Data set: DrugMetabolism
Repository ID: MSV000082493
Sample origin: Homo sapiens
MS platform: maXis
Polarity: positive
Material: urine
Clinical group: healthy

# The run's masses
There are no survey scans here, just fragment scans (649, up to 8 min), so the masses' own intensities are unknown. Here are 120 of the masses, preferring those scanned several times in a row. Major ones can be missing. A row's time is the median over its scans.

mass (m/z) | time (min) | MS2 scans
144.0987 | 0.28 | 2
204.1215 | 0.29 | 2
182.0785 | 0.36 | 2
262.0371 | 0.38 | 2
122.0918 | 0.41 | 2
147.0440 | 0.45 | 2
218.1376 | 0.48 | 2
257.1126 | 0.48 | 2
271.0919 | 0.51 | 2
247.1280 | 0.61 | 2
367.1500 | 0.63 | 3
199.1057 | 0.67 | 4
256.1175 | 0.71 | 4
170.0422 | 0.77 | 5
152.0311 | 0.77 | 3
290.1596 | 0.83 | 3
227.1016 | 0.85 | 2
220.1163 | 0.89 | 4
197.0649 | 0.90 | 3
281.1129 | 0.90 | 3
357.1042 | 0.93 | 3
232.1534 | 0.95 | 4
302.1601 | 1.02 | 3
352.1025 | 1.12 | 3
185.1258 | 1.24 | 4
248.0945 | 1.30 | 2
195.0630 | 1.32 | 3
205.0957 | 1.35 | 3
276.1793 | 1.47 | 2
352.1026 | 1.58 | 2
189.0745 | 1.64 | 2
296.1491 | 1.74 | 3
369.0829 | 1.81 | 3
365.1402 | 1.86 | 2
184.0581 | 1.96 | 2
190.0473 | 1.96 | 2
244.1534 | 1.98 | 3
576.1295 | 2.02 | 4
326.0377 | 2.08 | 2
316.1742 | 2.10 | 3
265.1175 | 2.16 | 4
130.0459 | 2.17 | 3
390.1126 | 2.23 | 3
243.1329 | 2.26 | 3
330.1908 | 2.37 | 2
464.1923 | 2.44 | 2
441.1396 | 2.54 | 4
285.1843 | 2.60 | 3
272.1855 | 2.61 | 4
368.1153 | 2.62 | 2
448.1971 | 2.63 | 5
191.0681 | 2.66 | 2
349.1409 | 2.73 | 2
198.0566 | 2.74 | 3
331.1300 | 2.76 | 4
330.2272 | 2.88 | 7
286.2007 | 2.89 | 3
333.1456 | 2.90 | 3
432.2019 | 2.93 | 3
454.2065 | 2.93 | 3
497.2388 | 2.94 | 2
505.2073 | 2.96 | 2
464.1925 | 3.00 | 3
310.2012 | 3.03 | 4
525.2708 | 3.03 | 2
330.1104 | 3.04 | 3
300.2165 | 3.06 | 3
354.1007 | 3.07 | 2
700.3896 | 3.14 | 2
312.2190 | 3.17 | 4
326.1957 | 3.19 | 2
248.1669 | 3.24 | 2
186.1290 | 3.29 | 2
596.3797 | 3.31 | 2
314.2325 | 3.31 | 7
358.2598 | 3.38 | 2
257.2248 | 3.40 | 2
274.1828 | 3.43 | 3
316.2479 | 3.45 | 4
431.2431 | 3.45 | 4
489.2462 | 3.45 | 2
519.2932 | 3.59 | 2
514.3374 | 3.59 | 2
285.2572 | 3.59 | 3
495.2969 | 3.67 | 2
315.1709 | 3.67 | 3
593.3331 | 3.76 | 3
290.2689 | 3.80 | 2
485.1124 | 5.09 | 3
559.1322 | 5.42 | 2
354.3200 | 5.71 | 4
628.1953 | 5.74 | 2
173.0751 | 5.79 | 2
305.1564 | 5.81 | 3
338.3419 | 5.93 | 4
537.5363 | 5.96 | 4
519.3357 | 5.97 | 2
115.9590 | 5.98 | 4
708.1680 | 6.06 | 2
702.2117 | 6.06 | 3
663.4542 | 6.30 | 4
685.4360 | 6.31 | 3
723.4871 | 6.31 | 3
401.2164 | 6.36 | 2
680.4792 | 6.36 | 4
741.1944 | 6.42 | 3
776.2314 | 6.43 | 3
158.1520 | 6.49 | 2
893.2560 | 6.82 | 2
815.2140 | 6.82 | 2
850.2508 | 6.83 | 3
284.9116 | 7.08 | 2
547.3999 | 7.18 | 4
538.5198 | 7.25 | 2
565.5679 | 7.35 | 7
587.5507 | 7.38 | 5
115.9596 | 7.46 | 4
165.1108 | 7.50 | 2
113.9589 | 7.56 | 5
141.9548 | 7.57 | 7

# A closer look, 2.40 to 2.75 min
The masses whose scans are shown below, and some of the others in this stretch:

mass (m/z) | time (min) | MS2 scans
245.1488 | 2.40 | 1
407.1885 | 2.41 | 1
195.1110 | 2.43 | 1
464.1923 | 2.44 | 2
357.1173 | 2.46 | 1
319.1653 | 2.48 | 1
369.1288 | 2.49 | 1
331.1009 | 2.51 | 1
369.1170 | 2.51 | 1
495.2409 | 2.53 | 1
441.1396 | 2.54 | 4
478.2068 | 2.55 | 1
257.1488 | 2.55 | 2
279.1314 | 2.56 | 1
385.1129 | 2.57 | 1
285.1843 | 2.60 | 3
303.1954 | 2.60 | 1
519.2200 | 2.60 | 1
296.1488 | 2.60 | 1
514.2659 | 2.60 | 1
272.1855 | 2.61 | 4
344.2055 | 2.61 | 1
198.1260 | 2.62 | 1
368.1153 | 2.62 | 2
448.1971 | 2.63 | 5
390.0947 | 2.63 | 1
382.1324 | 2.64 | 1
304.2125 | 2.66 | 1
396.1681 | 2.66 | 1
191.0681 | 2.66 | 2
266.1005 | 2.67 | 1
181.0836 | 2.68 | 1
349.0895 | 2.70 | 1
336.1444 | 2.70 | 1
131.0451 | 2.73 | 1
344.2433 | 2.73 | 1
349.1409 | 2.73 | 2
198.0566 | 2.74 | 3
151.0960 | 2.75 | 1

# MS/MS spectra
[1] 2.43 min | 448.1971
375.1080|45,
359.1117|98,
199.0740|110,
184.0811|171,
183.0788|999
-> Best ion formula, uncertain: C23H30NO8+. Class: Organooxygen compounds.
Peak assignments:
  183.0788: C13H11O+
  199.0740: C13H11O2+
  359.1117: C19H19O7+ (C4H11NO lost)
  375.1080: C19H19O8+ (C4H11N lost)

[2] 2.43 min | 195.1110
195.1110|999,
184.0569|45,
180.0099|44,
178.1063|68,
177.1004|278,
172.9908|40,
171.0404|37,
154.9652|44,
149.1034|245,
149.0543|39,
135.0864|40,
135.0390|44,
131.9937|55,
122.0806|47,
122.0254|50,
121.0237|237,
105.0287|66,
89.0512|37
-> Neutral losses: H2O to 177.1004. Fragments with one fitting formula: 122.0806 C4H12NO3+.

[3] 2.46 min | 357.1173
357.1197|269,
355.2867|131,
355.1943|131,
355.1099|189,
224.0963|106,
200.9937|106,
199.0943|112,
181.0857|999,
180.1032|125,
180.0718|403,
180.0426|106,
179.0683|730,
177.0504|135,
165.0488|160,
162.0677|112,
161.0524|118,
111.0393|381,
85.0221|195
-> Neutral losses: C6H8O6 to 181.0857.

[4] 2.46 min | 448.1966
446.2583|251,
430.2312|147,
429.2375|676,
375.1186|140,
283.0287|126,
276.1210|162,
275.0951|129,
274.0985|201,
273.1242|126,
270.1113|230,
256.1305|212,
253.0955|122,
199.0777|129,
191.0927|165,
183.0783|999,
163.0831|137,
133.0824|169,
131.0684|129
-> Best ion formula, uncertain: C23H30NO8+. This scan alone may not settle the call.
Peak assignments:
  131.0684: C6H11O3+
  183.0783: C13H11O+
  256.1305: C16H18NO2+
  270.1113: C16H16NO3+
  273.1242: C20H17O+
  276.1210: C15H18NO4+

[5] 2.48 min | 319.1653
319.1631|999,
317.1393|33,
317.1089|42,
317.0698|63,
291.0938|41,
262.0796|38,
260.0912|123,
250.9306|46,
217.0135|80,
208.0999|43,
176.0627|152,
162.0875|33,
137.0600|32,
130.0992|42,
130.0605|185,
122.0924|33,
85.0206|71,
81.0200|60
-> [M+H]+ of C17H22N2O4; best candidate, uncertain: C[N+](C)(C)CC(CC(=O)[O-])OC(=O)Cc1c[nH]c2ccccc12. This scan alone may not settle the call.
Structure candidates for C17H22N2O4 [M+H]+, most likely first:
  0.58 C[N+](C)(C)CC(CC(=O)[O-])OC(=O)Cc1c[nH]c2ccccc12
  0.42 other
Peak assignments:
  137.0600: C8H9O2+
  260.0912: C14H14NO4+ (C3H9N lost)
  319.1631: C17H23N2O4+ (precursor)

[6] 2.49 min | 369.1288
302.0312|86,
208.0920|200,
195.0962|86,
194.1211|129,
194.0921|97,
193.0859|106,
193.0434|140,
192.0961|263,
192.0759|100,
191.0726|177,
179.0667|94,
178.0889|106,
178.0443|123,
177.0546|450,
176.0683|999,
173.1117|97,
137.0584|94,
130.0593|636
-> Best ion formula, uncertain: C16H21N2O8+. This scan alone may not settle the call.
Structure candidates for C16H17NO8 [M+NH4]+, most likely first:
  0.14 Indolylacetylglucuronide, O=C(Cc1c[nH]c2ccccc12)OC1OC(C(=O)O)C(O)C(O)C1O
  0.04 O=C(O)Cc1cn(C2OC(C(=O)O)C(O)C(O)C2O)c2ccccc12 (in silico)
  0.82 other
Peak assignments:
  137.0584: C8H9O2+
  176.0683: C10H10NO2+
  177.0546: C10H9O3+
  179.0667: C5H11N2O5+
  193.0434: C5H9N2O6+
  193.0859: C11H13O3+
  195.0962: C6H15N2O5+

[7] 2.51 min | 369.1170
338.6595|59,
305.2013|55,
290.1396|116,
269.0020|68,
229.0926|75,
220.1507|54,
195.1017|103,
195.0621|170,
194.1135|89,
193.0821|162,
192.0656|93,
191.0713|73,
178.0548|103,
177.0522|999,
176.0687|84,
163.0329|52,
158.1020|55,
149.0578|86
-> Ion C17H21O9+, likely [M+H]+ of C17H20O9; structure open.
Structure candidates for C17H20O9 [M+H]+, most likely first:
  0.07 3-O-Feruloylquinic acid, COc1cc(C=CC(=O)OC2CC(O)(C(=O)O)CC(O)C2O)ccc1O
  0.05 COc1cc(C=CC(=O)OC2CC(O)(OC=O)CC(O)C2O)ccc1O
  0.88 other
Peak assignments:
  149.0578: C9H9O2+
  177.0522: C10H9O3+
  191.0713: C11H11O3+
  195.1017: C11H15O3+

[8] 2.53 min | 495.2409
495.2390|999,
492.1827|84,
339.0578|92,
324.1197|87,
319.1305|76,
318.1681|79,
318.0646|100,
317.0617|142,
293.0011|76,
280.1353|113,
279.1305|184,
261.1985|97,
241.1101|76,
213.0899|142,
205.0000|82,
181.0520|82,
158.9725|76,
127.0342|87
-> Best ion formula, uncertain: C22H39O12+. This scan alone may not settle the call.

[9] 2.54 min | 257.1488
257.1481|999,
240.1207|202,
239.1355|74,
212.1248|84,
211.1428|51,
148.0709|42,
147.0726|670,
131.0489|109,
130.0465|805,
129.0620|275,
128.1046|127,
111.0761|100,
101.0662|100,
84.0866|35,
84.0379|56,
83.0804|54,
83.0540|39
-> Ion C12H21N2O4+, likely [M+H]+ of C12H20N2O4; structure open. Much of the strong signal is not assigned to this ion.

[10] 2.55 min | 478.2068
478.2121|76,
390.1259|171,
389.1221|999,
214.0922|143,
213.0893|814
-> Tentative formulas, best first: C24H32NO9+, score 0.40.

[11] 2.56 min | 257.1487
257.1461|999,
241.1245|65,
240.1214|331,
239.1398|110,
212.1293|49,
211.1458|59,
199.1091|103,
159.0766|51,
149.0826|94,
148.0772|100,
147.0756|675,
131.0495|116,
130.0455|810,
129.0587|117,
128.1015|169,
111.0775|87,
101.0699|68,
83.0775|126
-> Ion C12H21N2O4+, likely [M+H]+ of C12H20N2O4; structure open.

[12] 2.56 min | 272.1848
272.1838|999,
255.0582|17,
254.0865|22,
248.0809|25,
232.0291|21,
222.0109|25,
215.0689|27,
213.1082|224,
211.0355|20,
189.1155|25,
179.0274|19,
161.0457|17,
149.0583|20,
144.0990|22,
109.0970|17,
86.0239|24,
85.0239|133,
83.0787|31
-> Composition C14H26NO4+; not identified further. This scan alone may not settle the call.

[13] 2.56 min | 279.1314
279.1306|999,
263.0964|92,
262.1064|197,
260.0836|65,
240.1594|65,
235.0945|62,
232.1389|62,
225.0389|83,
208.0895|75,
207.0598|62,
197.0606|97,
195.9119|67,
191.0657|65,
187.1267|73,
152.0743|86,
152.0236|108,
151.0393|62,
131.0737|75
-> Comes out with scan 9, and the two masses fit one molecule, C12H20N2O4, as [M+H]+ there and [M+Na]+ here. The ion is then C12H20N2NaO4+.

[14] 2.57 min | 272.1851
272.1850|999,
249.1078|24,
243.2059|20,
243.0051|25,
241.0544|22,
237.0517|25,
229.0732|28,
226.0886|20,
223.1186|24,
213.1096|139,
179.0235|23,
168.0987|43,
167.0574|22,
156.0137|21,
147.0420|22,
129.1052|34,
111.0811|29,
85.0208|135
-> Composition C14H26NO4+; not identified further. This scan alone may not settle the call.

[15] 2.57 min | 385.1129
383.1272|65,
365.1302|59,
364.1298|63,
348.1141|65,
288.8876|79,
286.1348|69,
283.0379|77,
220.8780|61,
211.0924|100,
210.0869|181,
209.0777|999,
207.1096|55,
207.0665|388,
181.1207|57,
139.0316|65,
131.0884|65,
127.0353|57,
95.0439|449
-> Tentative formulas, best first: C14H23N2NaO7P+, score 0.10. Neutral losses: C6H8O6 to 209.0777.

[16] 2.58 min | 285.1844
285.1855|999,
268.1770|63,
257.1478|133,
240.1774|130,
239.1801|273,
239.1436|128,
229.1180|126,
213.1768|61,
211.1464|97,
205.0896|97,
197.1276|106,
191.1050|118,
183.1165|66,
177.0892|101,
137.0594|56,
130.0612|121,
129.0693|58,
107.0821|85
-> Ion C19H25O2+, likely [M+H]+ of C19H24O2; structure open.

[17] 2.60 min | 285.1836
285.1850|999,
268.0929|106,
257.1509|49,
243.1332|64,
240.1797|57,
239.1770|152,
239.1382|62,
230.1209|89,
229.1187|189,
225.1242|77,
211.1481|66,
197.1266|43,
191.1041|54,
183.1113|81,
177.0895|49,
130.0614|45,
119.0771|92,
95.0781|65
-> Best ion formula, uncertain: C19H25O2+. This scan alone may not settle the call.

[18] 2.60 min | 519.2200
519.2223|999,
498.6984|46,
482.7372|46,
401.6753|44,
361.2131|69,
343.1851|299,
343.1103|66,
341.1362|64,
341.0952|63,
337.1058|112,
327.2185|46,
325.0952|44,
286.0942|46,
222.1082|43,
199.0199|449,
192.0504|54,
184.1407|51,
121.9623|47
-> Best ion formula, uncertain: C25H36NaO10+.
Peak assignments:
  199.0199: C6H8NaO6+
  327.2185: C18H31O5+
  337.1058: C11H22NaO10+
  341.0952: C17H18NaO6+
  341.1362: C18H22NaO5+
  343.1103: C17H20NaO6+
  343.1851: C19H28NaO4+
  361.2131: C23H30NaO2+
  519.2223: C25H36NaO10+ (precursor)

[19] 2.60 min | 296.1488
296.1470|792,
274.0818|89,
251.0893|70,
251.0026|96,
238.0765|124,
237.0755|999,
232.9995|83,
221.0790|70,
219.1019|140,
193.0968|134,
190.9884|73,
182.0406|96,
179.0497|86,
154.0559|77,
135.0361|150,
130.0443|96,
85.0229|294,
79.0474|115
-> Tentative formulas, best first: C15H22NO5+, score 0.16. Neutral losses: C3H9N to 237.0755.

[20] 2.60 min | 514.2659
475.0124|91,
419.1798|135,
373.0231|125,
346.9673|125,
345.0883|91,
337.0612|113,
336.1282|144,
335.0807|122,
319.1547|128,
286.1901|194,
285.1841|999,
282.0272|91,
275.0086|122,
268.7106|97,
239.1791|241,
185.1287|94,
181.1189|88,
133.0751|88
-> Ion C25H40NO10+, likely [M+NH4]+ of C25H36O10; structure open. This scan alone may not settle the call.
Peak assignments:
  239.1791: C18H23+
  285.1841: C19H25O2+
  319.1547: C18H23O5+
  336.1282: C13H22NO9+

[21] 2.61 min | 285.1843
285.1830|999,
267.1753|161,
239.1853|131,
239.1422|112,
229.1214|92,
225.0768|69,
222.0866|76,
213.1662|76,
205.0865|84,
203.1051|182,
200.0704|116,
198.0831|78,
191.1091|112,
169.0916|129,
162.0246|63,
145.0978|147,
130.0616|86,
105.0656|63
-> Best ion formula, uncertain: C19H25O2+.

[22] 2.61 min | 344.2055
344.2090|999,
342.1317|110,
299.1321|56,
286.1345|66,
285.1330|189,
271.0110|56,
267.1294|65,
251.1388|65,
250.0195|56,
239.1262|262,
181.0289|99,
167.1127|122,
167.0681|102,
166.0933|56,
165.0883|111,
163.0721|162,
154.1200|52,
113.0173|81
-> Composition C17H30NO6+; not identified further. This scan alone may not settle the call.

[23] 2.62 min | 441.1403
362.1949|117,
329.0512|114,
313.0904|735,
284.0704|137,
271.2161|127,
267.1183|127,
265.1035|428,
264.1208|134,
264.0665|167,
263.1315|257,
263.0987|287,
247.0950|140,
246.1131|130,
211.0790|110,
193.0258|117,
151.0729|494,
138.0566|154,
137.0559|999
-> Tentative formulas, best first: C17H27N2NaO8P+, score 0.15; C21H21N4O7+, score 0.11.

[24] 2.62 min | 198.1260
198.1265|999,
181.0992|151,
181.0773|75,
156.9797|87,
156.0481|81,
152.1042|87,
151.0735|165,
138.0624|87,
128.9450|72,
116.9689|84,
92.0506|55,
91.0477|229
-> Composition C14H16N+; not identified further. This scan alone may not settle the call.

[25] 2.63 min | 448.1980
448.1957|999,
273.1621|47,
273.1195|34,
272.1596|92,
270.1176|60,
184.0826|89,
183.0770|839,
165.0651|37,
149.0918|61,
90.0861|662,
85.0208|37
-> Best ion formula, uncertain: C23H30NO8+. Much of the strong signal is not assigned to this ion.

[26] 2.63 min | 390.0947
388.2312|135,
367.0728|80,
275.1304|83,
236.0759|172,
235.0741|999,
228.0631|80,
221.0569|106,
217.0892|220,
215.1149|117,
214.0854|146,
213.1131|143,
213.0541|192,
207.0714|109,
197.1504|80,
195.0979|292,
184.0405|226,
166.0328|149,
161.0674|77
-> Tentative formulas, best first: C14H20N3O8S+, score 0.13.

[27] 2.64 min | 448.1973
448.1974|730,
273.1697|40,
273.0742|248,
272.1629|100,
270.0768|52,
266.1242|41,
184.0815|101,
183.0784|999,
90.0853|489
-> Best ion formula, uncertain: C23H30NO8+.
Peak assignments:
  183.0784: C13H11O+
  266.1242: C10H20NO7+
  270.0768: C15H12NO4+
  272.1629: C17H22NO2+
  273.0742: C15H13O5+
  273.1697: C14H25O5+
  448.1974: C23H30NO8+ (precursor)

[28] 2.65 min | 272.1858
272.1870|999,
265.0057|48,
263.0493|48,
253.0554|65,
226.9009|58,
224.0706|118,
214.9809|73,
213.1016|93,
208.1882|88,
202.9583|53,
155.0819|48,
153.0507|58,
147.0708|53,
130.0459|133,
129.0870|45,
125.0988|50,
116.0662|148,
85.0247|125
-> Best ion formula, uncertain: C14H26NO4+. This scan alone may not settle the call.

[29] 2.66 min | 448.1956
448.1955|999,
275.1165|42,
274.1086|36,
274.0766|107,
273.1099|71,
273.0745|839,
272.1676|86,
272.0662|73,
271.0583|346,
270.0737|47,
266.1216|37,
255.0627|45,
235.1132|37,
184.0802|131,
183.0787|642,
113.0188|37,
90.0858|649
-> Best ion formula, uncertain: C23H30NO8+.
Peak assignments:
  183.0787: C13H11O+
  235.1132: C17H15O+
  255.0627: C15H11O4+
  266.1216: C10H20NO7+
  270.0737: C15H12NO4+
  271.0583: C15H11O5+
  273.0745: C15H13O5+
  273.1099: C16H17O4+
  274.1086: C15H16NO4+
  448.1955: C23H30NO8+ (precursor)

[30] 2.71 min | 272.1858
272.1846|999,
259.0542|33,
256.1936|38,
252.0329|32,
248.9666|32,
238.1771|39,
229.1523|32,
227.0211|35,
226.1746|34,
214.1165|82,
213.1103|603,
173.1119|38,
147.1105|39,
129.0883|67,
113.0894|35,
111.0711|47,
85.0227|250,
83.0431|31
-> Best ion formula, uncertain: C14H26NO4+. This scan alone may not settle the call.
Peak assignments:
  213.1103: C11H17O4+ (C3H9N lost)
  272.1846: C14H26NO4+ (precursor)

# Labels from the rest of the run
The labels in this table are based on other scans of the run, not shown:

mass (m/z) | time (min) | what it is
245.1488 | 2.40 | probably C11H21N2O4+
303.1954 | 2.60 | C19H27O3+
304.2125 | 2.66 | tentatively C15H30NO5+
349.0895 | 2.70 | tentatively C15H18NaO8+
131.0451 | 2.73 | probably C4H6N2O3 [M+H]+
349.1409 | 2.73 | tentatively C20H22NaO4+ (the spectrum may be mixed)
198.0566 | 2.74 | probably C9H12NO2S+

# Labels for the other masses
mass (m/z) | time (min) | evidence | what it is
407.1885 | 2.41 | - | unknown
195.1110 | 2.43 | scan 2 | unknown
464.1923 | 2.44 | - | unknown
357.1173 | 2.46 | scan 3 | unknown
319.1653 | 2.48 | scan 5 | tentatively C[N+](C)(C)CC(CC(=O)[O-])OC(=O)Cc1c[nH]c2ccccc12, C17H22N2O4 [M+H]+
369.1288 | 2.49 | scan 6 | tentatively C16H21N2O8+
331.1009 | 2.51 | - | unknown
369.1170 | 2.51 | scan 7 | probably C17H20O9 [M+H]+
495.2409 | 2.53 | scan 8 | tentatively C22H39O12+
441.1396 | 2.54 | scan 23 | unknown
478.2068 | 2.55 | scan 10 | unknown
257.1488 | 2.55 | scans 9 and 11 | probably C12H20N2O4 [M+H]+ (the spectrum may be mixed)
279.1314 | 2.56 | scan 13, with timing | probably [M+Na]+ of the molecule that gives 257.1488 (C12H20N2O4)
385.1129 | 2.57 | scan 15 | unknown
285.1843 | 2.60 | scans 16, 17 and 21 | probably C19H24O2 [M+H]+
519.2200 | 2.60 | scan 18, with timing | probably [M+Na]+ of the molecule that gives 514.2659 (C25H36O10)
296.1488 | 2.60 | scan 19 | unknown
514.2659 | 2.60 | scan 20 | probably C25H36O10 [M+NH4]+
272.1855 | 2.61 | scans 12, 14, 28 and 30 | probably C14H26NO4+
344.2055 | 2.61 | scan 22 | probably C17H30NO6+
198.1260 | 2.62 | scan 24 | probably C14H16N+
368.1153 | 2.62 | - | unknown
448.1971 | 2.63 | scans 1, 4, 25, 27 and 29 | tentatively C23H30NO8+
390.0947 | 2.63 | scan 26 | unknown
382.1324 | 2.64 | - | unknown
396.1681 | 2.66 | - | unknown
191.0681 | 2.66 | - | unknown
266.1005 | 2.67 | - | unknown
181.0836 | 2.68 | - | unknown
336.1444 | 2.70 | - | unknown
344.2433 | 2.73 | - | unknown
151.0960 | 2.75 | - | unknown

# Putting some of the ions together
- At 2.55 min, 2 masses probably come from one molecule, C12H20N2O4: 257.1488 [M+H]+ and 279.1314 [M+Na]+.
- At 2.60 min, 2 masses probably come from one molecule, C25H36O10: 514.2659 [M+NH4]+ and 519.2200 [M+Na]+.